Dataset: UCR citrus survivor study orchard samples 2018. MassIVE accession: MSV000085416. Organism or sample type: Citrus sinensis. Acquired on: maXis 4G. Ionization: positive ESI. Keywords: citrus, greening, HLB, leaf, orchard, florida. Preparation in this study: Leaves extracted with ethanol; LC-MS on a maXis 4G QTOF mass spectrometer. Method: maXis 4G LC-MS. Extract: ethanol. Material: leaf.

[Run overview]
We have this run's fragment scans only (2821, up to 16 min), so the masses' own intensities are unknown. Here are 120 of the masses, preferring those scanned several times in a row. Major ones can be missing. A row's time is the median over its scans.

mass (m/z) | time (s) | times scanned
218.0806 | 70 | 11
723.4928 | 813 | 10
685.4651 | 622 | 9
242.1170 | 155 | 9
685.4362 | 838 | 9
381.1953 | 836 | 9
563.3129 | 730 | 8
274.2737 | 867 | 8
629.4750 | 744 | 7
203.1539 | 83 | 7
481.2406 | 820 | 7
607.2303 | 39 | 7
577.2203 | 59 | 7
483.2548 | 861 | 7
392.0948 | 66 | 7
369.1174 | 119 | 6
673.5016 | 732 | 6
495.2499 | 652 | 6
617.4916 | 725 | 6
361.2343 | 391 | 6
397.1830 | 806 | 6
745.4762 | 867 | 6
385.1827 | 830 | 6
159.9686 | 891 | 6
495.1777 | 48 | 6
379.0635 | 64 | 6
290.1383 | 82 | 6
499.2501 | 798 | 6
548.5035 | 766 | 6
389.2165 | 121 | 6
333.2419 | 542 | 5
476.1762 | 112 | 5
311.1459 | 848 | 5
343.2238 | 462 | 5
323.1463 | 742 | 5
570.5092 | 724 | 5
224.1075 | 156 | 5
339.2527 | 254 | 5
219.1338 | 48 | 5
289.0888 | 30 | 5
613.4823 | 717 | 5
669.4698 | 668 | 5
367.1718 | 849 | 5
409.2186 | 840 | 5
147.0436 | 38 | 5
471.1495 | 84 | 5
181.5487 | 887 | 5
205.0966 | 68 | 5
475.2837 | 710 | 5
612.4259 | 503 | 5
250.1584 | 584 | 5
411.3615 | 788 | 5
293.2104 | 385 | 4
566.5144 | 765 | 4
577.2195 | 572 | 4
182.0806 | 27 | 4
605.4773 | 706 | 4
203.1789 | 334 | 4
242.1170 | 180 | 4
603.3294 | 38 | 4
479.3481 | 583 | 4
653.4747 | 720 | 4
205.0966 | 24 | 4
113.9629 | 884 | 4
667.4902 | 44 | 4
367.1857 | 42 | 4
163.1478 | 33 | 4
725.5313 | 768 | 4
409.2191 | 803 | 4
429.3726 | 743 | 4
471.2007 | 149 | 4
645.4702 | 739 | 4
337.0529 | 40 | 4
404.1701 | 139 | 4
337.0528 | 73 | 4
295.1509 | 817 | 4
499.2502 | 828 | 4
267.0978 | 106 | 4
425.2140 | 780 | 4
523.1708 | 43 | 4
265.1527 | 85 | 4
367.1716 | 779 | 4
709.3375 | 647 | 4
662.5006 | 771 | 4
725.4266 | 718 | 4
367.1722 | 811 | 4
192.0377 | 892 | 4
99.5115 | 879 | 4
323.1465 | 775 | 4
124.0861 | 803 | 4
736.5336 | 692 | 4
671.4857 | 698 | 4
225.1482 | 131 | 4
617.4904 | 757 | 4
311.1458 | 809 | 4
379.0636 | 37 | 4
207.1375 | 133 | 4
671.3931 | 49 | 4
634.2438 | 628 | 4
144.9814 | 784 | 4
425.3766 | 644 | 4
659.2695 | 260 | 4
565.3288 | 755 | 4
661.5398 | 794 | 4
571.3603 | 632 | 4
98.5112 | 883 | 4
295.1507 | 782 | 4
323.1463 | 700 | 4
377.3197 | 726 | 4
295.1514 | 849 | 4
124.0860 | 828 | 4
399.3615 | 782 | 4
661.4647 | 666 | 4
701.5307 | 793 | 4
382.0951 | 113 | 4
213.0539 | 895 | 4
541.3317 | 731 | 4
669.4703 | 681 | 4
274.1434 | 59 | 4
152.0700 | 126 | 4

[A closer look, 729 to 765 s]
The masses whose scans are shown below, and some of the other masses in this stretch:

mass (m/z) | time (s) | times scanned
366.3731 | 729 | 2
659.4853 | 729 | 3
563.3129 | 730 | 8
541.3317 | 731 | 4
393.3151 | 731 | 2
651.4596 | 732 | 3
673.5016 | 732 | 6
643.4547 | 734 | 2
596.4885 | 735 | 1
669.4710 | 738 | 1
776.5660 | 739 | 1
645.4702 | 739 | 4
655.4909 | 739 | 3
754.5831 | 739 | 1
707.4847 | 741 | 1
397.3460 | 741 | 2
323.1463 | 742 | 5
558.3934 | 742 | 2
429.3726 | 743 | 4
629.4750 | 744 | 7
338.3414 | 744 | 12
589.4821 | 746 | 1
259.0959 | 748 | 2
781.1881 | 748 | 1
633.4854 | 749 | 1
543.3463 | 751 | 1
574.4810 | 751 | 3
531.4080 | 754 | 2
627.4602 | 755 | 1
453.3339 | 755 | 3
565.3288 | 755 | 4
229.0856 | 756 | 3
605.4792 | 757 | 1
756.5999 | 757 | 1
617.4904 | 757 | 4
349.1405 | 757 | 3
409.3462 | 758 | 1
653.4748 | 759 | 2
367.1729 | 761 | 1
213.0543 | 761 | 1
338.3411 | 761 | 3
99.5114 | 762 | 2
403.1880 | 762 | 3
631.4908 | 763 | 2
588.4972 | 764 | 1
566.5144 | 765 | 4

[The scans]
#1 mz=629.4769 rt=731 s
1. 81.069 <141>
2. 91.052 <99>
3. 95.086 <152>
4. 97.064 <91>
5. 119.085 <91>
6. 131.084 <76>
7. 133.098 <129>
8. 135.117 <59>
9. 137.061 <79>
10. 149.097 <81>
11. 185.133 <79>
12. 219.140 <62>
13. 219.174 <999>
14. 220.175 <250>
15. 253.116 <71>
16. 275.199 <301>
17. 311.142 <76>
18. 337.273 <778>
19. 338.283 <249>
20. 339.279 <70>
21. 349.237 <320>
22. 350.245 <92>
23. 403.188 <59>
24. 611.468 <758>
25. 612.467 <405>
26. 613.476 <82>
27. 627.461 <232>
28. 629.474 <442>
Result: Best ion formula, uncertain: C39H65O6+. A better scan would help confirm this.
Peaks:
- 81.069 C6H9+
- 95.086 C7H11+
- 97.064 C6H9O+
- 119.085 C9H11+
- 135.117 C10H15+
- 219.174 C15H23O+
- 275.199 C18H27O2+
- 337.273 C21H37O3+
- 349.237 C21H33O4+
- 629.474 C39H65O6+ precursor
Ranked candidates for C39H64O6 [M+H]+:
- 10% CCCCCCCCCCCCCCCCCC(=O)OCC(=O)C1(O)CCC2C3CCC4=CC(=O)CCC4(C)C3C(O)CC21C
- 4% CCCCCCCCCC=CC=CC=CC=CC(C(=O)CCCCCCC)=C(C(=O)C(=O)CCCCCCC)C(O)C(O)CO
- 86% something else

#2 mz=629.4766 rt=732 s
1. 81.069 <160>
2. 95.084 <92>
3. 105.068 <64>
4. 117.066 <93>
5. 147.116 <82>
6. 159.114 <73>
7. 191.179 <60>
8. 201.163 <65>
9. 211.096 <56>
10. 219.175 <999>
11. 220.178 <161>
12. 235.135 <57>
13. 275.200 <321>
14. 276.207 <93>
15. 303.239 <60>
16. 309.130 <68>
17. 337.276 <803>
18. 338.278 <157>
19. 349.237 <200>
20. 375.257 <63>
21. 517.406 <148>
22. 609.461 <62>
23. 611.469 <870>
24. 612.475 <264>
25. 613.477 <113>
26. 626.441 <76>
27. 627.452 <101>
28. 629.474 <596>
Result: Best ion formula, uncertain: C39H65O6+. A better scan would help confirm this.

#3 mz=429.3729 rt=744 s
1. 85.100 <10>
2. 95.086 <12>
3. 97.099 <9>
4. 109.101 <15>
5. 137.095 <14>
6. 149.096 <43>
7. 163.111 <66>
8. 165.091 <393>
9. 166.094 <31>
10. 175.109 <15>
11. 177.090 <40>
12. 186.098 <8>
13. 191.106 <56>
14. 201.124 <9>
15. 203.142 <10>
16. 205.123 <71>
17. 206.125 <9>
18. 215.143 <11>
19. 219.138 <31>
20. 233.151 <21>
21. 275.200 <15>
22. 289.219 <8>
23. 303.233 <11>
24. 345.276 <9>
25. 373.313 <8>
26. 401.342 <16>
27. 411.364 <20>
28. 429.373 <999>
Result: Composition C29H49O2+; not identified further. Likely class: Prenol lipids.
Peaks:
- 149.096 C10H13O+
- 163.111 C11H15O+
- 165.091 C10H13O2+
- 177.090 C11H13O2+
- 191.106 C12H15O2+
- 219.138 C14H19O2+
- 429.373 C29H49O2+ precursor
Ranked candidates:
- 12% Cc1c(C)c2c(c(C)c1O)C=CC(C)(CCCC(C)CCCC(C)CCCC(C)C)O2 as [M+H]+
- 9% Tocopherylquinone, CC1=C(C)C(=O)C(CCC(C)(O)CCCC(C)CCCC(C)CCCC(C)C)=C(C)C1=O as [M+H-H2O]+
- 4% Cc1c(C)c2c(c(C)c1O)CCC(C)(CCCC(C)CCCC(C)CCCC(C)(C)O)O2 as [M+H-H2O]+
- 3% 13-hydroxy-alpha-tocopherol, Cc1c(C)c2c(c(C)c1O)CCC(C)(CCCC(C)CCCC(C)CCCC(C)CO)O2 as [M+H-H2O]+
- 72% something else

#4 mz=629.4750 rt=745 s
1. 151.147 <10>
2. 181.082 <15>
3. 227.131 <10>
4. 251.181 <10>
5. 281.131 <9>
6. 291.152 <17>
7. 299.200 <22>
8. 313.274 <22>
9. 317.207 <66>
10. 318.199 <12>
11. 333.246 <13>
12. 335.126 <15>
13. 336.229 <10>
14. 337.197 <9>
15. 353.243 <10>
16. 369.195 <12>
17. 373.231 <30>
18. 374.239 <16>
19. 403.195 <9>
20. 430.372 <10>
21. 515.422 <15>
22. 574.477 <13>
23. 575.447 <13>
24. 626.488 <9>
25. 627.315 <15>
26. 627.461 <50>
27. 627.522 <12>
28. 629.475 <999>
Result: Best ion formula, uncertain: C37H66NaO6+. A better scan would help confirm this.

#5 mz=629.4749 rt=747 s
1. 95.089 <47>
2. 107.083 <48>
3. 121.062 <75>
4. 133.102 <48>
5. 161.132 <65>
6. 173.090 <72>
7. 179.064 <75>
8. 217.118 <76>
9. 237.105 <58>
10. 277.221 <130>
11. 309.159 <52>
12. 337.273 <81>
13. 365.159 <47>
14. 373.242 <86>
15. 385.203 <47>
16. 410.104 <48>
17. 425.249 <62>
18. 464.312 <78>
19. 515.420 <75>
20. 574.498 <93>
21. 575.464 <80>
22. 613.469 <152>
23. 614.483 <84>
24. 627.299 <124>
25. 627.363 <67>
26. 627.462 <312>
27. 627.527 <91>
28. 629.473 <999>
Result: Best ion formula, uncertain: C39H65O6+.

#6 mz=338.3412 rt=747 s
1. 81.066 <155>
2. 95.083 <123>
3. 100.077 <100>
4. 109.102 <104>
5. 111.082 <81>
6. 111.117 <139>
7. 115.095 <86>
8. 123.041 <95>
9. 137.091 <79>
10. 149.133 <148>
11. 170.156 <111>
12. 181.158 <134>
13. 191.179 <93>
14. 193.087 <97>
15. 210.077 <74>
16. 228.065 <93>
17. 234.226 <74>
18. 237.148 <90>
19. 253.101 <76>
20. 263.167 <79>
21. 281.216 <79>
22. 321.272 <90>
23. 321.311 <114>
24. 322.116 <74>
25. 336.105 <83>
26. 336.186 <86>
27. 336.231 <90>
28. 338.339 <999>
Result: Best ion formula, uncertain: C22H44NO+.

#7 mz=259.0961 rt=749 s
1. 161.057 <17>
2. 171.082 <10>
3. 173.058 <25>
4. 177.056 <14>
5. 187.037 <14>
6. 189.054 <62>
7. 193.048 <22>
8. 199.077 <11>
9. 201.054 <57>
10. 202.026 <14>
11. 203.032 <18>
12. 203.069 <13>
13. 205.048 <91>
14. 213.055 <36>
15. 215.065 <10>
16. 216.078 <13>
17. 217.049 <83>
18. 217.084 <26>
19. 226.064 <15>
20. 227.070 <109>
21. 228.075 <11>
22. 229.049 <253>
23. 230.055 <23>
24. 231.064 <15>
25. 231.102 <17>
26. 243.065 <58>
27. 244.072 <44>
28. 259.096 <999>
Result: Composition C15H15O4+; not identified further. Likely class: Coumarins and derivatives.
Peaks:
- 187.037 C11H7O3+ (loss of C4H8O)
- 189.054 C11H9O3+ (loss of C4H6O)
- 193.048 C10H9O4+ (loss of C5H6)
- 201.054 C12H9O3+ (loss of C3H6O)
- 203.032 C11H7O4+ (loss of C4H8)
- 203.069 C12H11O3+ (loss of C3H4O)
- 205.048 C11H9O4+ (loss of C4H6)
- 213.055 C13H9O3+ (loss of C2H6O)
- 217.049 C12H9O4+ (loss of C3H6)
- 217.084 C13H13O3+ (loss of C2H2O)
- 227.070 C14H11O3+ (loss of CH4O)
- 229.049 C13H9O4+ (loss of C2H6)
- 231.064 C13H11O4+ (loss of C2H4)
- 243.065 C14H11O4+ (loss of CH4)
- 244.072 C14H12O4+•
- 259.096 C15H15O4+ precursor

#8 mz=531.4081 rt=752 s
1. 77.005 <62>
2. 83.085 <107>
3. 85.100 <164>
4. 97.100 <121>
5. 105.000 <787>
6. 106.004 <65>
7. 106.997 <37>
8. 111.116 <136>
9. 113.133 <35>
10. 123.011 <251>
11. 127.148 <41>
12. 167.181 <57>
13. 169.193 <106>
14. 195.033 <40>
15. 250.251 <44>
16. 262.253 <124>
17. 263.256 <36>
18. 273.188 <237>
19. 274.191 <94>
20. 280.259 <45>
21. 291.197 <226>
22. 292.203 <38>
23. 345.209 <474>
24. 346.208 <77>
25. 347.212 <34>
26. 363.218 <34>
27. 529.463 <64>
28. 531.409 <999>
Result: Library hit: C(CCCOC(=O)CCSCCC(=O)OCCCCCCCCCCCC)CCC(O)CCCCC; C30H58O5S; [M+H]+. Chain, branch and double-bond positions are not determined. Compound class: Organic acids and derivatives / Carboxylic acids and derivatives.
Peaks:
- 77.005 C2H5OS+
- 83.085 C6H11+
- 85.100 C6H13+
- 97.100 C7H13+
- 105.000 C3H5O2S+
- 111.116 C8H15+
- 123.011 C3H7O3S+
- 127.148 C9H19+
- 169.193 C12H25+
- 273.188 C15H29O2S+
- 291.197 C15H31O3S+
- 345.209 C18H33O4S+
- 363.218 C18H35O5S+
- 531.409 C30H59O5S+ precursor

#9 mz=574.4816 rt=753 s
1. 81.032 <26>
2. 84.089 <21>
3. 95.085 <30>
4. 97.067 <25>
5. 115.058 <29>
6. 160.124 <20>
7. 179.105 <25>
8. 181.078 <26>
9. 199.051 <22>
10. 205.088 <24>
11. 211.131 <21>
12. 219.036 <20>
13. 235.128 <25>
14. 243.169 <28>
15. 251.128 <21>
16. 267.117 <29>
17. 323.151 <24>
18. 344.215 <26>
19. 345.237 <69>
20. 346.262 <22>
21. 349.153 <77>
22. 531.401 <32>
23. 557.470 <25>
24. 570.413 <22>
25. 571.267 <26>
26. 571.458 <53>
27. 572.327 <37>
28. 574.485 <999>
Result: Small ions: 95.085 C7H11+. Formula: undetermined. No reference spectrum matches.

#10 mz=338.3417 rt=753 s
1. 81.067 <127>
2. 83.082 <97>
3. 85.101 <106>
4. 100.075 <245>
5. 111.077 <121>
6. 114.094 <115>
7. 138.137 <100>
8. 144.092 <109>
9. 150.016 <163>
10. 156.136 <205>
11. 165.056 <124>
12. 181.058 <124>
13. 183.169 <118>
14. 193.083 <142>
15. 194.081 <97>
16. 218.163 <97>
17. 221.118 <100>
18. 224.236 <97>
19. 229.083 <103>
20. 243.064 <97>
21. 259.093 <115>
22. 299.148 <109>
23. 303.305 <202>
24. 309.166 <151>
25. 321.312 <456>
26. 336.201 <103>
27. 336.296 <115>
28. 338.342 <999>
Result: Precursor loses H2O + NH3 to 303.305. Small ions: 85.101 C6H13+. Formula: undetermined. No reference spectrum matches.

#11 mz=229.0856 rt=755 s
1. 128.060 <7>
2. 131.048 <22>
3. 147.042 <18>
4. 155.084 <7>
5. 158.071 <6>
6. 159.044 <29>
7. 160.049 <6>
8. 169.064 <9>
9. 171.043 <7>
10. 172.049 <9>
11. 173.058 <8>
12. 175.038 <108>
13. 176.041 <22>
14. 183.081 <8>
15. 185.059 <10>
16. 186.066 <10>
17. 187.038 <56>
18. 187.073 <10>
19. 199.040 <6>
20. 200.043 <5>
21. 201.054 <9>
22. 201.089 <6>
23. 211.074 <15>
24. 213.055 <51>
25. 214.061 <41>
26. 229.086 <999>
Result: Composition C14H13O3+; not identified further. Likely class: Coumarins and derivatives.
Peaks:
- 131.048 C9H7O+ (loss of C5H6O2)
- 159.044 C10H7O2+ (loss of C4H6O)
- 169.064 C12H9O+ (loss of C2H4O2)
- 171.043 C11H7O2+ (loss of C3H6O)
- 173.058 C11H9O2+ (loss of C3H4O)
- 175.038 C10H7O3+ (loss of C4H6)
- 183.081 C13H11O+ (loss of CH2O2)
- 185.059 C12H9O2+ (loss of C2H4O)
- 187.038 C11H7O3+ (loss of C3H6)
- 201.054 C12H9O3+ (loss of C2H4)
- 201.089 C13H13O2+ (loss of CO)
- 211.074 C14H11O2+ (loss of H2O)
- 213.055 C13H9O3+ (loss of CH4)
- 214.061 C13H10O3+•
- 229.086 C14H13O3+ precursor

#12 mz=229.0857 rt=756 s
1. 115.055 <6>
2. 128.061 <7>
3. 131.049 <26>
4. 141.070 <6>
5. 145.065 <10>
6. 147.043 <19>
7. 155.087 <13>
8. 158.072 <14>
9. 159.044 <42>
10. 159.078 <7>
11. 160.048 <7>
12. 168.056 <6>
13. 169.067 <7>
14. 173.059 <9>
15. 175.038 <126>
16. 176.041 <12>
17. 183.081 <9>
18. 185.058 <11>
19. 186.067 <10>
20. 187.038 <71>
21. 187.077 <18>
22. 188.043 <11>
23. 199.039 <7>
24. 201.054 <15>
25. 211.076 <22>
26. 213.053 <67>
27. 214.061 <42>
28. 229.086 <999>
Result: Composition C14H13O3+; not identified further.
Peaks:
- 115.055 C9H7+
- 131.049 C9H7O+ (loss of C5H6O2)
- 145.065 C10H9O+ (loss of C4H4O2)
- 147.043 C9H7O2+ (loss of C5H6O)
- 158.072 C11H10O+•
- 159.044 C10H7O2+ (loss of C4H6O)
- 173.059 C11H9O2+ (loss of C3H4O)
- 175.038 C10H7O3+ (loss of C4H6)
- 185.058 C12H9O2+ (loss of C2H4O)
- 187.038 C11H7O3+ (loss of C3H6)
- 201.054 C12H9O3+ (loss of C2H4)
- 213.053 C13H9O3+ (loss of CH4)
- 214.061 C13H10O3+•
- 229.086 C14H13O3+ precursor

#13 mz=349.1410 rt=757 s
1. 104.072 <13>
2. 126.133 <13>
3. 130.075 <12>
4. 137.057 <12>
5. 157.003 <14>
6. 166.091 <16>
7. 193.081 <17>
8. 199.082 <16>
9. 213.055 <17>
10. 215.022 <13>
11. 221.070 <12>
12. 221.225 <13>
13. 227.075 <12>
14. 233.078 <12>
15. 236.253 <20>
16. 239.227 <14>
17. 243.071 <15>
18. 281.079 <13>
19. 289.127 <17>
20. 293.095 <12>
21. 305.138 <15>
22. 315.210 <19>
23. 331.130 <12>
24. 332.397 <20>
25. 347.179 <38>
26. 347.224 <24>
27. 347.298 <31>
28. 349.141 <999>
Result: Best ion formula, uncertain: C20H22NaO4+. A better scan would help confirm this.

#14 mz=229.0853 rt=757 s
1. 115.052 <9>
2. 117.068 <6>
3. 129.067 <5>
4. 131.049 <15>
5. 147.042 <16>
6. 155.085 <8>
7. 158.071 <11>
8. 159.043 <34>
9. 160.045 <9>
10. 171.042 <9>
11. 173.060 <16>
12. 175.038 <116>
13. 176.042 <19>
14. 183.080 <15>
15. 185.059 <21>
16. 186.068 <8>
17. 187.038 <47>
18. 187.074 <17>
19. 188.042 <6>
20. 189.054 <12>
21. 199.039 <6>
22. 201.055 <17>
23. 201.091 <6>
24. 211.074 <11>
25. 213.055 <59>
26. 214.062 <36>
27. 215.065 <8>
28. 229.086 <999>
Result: Composition C14H13O3+; not identified further. Likely class: Coumarins and derivatives.
Peaks:
- 117.068 C9H9+
- 131.049 C9H7O+ (loss of C5H6O2)
- 155.085 C12H11+ (loss of C2H2O3)
- 159.043 C10H7O2+ (loss of C4H6O)
- 173.060 C11H9O2+ (loss of C3H4O)
- 175.038 C10H7O3+ (loss of C4H6)
- 183.080 C13H11O+ (loss of CH2O2)
- 185.059 C12H9O2+ (loss of C2H4O)
- 187.038 C11H7O3+ (loss of C3H6)
- 187.074 C12H11O2+ (loss of C2H2O)
- 189.054 C11H9O3+ (loss of C3H4)
- 201.091 C13H13O2+ (loss of CO)
- 211.074 C14H11O2+ (loss of H2O)
- 213.055 C13H9O3+ (loss of CH4)
- 214.062 C13H10O3+•
- 229.086 C14H13O3+ precursor

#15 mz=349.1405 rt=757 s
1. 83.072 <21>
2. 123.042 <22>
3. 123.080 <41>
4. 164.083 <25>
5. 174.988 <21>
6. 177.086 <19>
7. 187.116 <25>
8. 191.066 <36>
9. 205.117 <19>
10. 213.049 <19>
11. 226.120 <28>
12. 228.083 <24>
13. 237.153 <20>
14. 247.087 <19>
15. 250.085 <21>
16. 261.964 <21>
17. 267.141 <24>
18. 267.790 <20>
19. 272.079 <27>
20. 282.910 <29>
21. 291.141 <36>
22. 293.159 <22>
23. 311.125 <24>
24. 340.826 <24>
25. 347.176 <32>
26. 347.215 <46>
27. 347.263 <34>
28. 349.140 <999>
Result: Best ion formula, uncertain: C20H22NaO4+. A better scan would help confirm this.

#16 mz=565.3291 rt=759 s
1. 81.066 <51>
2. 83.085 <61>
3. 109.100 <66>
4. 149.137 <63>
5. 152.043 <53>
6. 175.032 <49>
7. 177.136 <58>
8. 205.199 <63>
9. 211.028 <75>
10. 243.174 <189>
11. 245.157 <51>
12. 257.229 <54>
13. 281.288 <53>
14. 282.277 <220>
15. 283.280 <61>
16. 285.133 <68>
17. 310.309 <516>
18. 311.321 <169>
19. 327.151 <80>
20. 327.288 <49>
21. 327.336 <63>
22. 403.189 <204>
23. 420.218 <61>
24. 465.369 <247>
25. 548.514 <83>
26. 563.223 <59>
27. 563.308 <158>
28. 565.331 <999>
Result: Small ions: 109.100 C8H13+, 83.085 C6H11+. Formula: undetermined. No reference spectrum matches.

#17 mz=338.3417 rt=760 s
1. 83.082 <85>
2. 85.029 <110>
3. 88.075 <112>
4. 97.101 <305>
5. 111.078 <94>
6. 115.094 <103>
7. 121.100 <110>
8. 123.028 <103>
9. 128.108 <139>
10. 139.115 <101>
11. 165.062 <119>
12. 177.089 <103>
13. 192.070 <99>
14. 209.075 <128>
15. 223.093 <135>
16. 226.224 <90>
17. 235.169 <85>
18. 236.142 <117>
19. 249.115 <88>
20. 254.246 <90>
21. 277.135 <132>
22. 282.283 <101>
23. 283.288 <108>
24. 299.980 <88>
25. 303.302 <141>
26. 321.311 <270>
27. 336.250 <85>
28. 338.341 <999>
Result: Best ion formula, uncertain: C22H44NO+. A better scan would help confirm this.

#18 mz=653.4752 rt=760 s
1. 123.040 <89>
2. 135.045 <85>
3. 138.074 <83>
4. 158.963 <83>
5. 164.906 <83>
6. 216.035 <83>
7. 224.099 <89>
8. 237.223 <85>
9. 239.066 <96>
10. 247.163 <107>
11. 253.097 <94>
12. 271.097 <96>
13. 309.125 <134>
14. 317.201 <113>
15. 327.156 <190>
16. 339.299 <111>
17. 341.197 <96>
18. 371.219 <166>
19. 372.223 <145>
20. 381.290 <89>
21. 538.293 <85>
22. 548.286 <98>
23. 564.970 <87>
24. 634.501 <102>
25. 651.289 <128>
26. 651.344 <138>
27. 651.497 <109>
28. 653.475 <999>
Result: Best ion formula, uncertain: C39H66NaO6+. This ion alone may not settle the call.

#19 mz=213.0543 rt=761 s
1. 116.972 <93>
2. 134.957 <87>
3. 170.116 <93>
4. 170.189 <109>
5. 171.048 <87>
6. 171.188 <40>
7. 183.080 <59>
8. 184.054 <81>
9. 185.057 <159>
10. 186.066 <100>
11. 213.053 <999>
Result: Best ion formula, uncertain: C13H9O3+. A better scan would help confirm this.

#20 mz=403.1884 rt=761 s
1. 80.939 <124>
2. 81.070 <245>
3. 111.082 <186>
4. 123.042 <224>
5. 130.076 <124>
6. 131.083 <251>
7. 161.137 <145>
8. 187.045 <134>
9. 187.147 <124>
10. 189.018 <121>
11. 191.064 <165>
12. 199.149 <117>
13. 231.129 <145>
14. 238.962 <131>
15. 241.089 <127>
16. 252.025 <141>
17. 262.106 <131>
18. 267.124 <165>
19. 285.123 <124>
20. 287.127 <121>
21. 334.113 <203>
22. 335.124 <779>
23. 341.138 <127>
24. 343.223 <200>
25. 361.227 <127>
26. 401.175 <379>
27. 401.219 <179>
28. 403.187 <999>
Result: Best ion formula, uncertain: C24H28NaO4+. A better scan would help confirm this.

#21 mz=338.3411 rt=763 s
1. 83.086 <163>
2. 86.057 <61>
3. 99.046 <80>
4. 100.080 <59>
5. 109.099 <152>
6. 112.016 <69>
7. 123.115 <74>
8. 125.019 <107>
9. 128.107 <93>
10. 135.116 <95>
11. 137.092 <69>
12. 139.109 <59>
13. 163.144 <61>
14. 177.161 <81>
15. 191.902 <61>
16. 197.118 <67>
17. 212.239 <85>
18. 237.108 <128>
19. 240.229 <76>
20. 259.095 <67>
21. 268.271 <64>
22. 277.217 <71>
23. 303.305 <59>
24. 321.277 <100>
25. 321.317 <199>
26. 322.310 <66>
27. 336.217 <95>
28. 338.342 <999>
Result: Best ion formula, uncertain: C22H44NO+. A better scan would help confirm this.

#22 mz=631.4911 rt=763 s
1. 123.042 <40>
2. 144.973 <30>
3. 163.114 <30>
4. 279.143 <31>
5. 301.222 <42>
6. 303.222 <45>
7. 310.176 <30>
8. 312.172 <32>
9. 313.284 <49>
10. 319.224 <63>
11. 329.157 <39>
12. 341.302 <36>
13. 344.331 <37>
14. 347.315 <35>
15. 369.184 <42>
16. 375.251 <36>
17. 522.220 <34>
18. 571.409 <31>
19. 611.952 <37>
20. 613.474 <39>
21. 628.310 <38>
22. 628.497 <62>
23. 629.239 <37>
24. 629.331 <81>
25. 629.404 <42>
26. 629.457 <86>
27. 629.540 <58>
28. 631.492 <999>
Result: Best ion formula, uncertain: C39H67O6+. A better scan would help confirm this.

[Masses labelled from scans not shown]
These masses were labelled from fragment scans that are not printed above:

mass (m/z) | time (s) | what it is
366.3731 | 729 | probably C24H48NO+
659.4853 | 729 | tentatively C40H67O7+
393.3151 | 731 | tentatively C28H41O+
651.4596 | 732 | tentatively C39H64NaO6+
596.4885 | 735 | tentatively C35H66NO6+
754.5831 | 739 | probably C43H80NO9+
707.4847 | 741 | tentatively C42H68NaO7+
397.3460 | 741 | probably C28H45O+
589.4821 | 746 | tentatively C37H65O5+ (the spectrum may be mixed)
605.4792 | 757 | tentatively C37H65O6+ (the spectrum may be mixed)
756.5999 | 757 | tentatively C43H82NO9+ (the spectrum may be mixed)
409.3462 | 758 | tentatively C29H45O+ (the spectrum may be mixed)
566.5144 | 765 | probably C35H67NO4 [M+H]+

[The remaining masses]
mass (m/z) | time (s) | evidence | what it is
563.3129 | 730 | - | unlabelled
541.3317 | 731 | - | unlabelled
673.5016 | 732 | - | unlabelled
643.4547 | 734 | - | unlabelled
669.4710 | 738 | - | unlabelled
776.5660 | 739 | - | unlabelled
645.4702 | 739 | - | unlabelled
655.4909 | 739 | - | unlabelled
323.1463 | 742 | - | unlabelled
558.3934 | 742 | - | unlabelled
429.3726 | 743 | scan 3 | C29H49O2+
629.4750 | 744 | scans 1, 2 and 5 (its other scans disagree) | tentatively C39H65O6+
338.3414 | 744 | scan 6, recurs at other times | tentatively C22H44NO+ (perhaps background, or a peak's tail)
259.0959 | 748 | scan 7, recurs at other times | C15H15O4+ (perhaps background, or a peak's tail)
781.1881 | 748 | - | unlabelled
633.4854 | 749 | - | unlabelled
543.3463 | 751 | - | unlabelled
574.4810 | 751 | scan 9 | unlabelled
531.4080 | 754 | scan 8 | putatively CCCCCCCCCCCCOC(=O)CCSCCC(=O)OCCCCCCC(O)CCCCC or an isomer, C30H58O5S [M+H]+, usually a lab contaminant
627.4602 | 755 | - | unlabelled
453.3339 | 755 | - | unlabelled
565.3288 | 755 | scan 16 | unlabelled
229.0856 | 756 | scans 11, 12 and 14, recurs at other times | C14H13O3+ (perhaps background, or a peak's tail)
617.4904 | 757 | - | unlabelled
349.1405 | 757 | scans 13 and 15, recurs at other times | tentatively C20H22NaO4+ (perhaps background, or a peak's tail)
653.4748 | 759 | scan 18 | tentatively C39H66NaO6+
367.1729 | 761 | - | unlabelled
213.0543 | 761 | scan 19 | tentatively C13H9O3+
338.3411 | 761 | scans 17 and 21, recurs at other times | tentatively C22H44NO+ (perhaps background, or a peak's tail)
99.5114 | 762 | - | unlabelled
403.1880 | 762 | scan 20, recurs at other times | tentatively C24H28NaO4+ (perhaps background, or a peak's tail)
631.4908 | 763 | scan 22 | tentatively C39H67O6+
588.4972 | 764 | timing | probably [M+Na]+ of the molecule that gives 566.5144 (C35H67NO4)

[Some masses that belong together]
- At 765 s, 2 masses probably come from one molecule, C35H67NO4: 566.5144 [M+H]+ and 588.4972 [M+Na]+.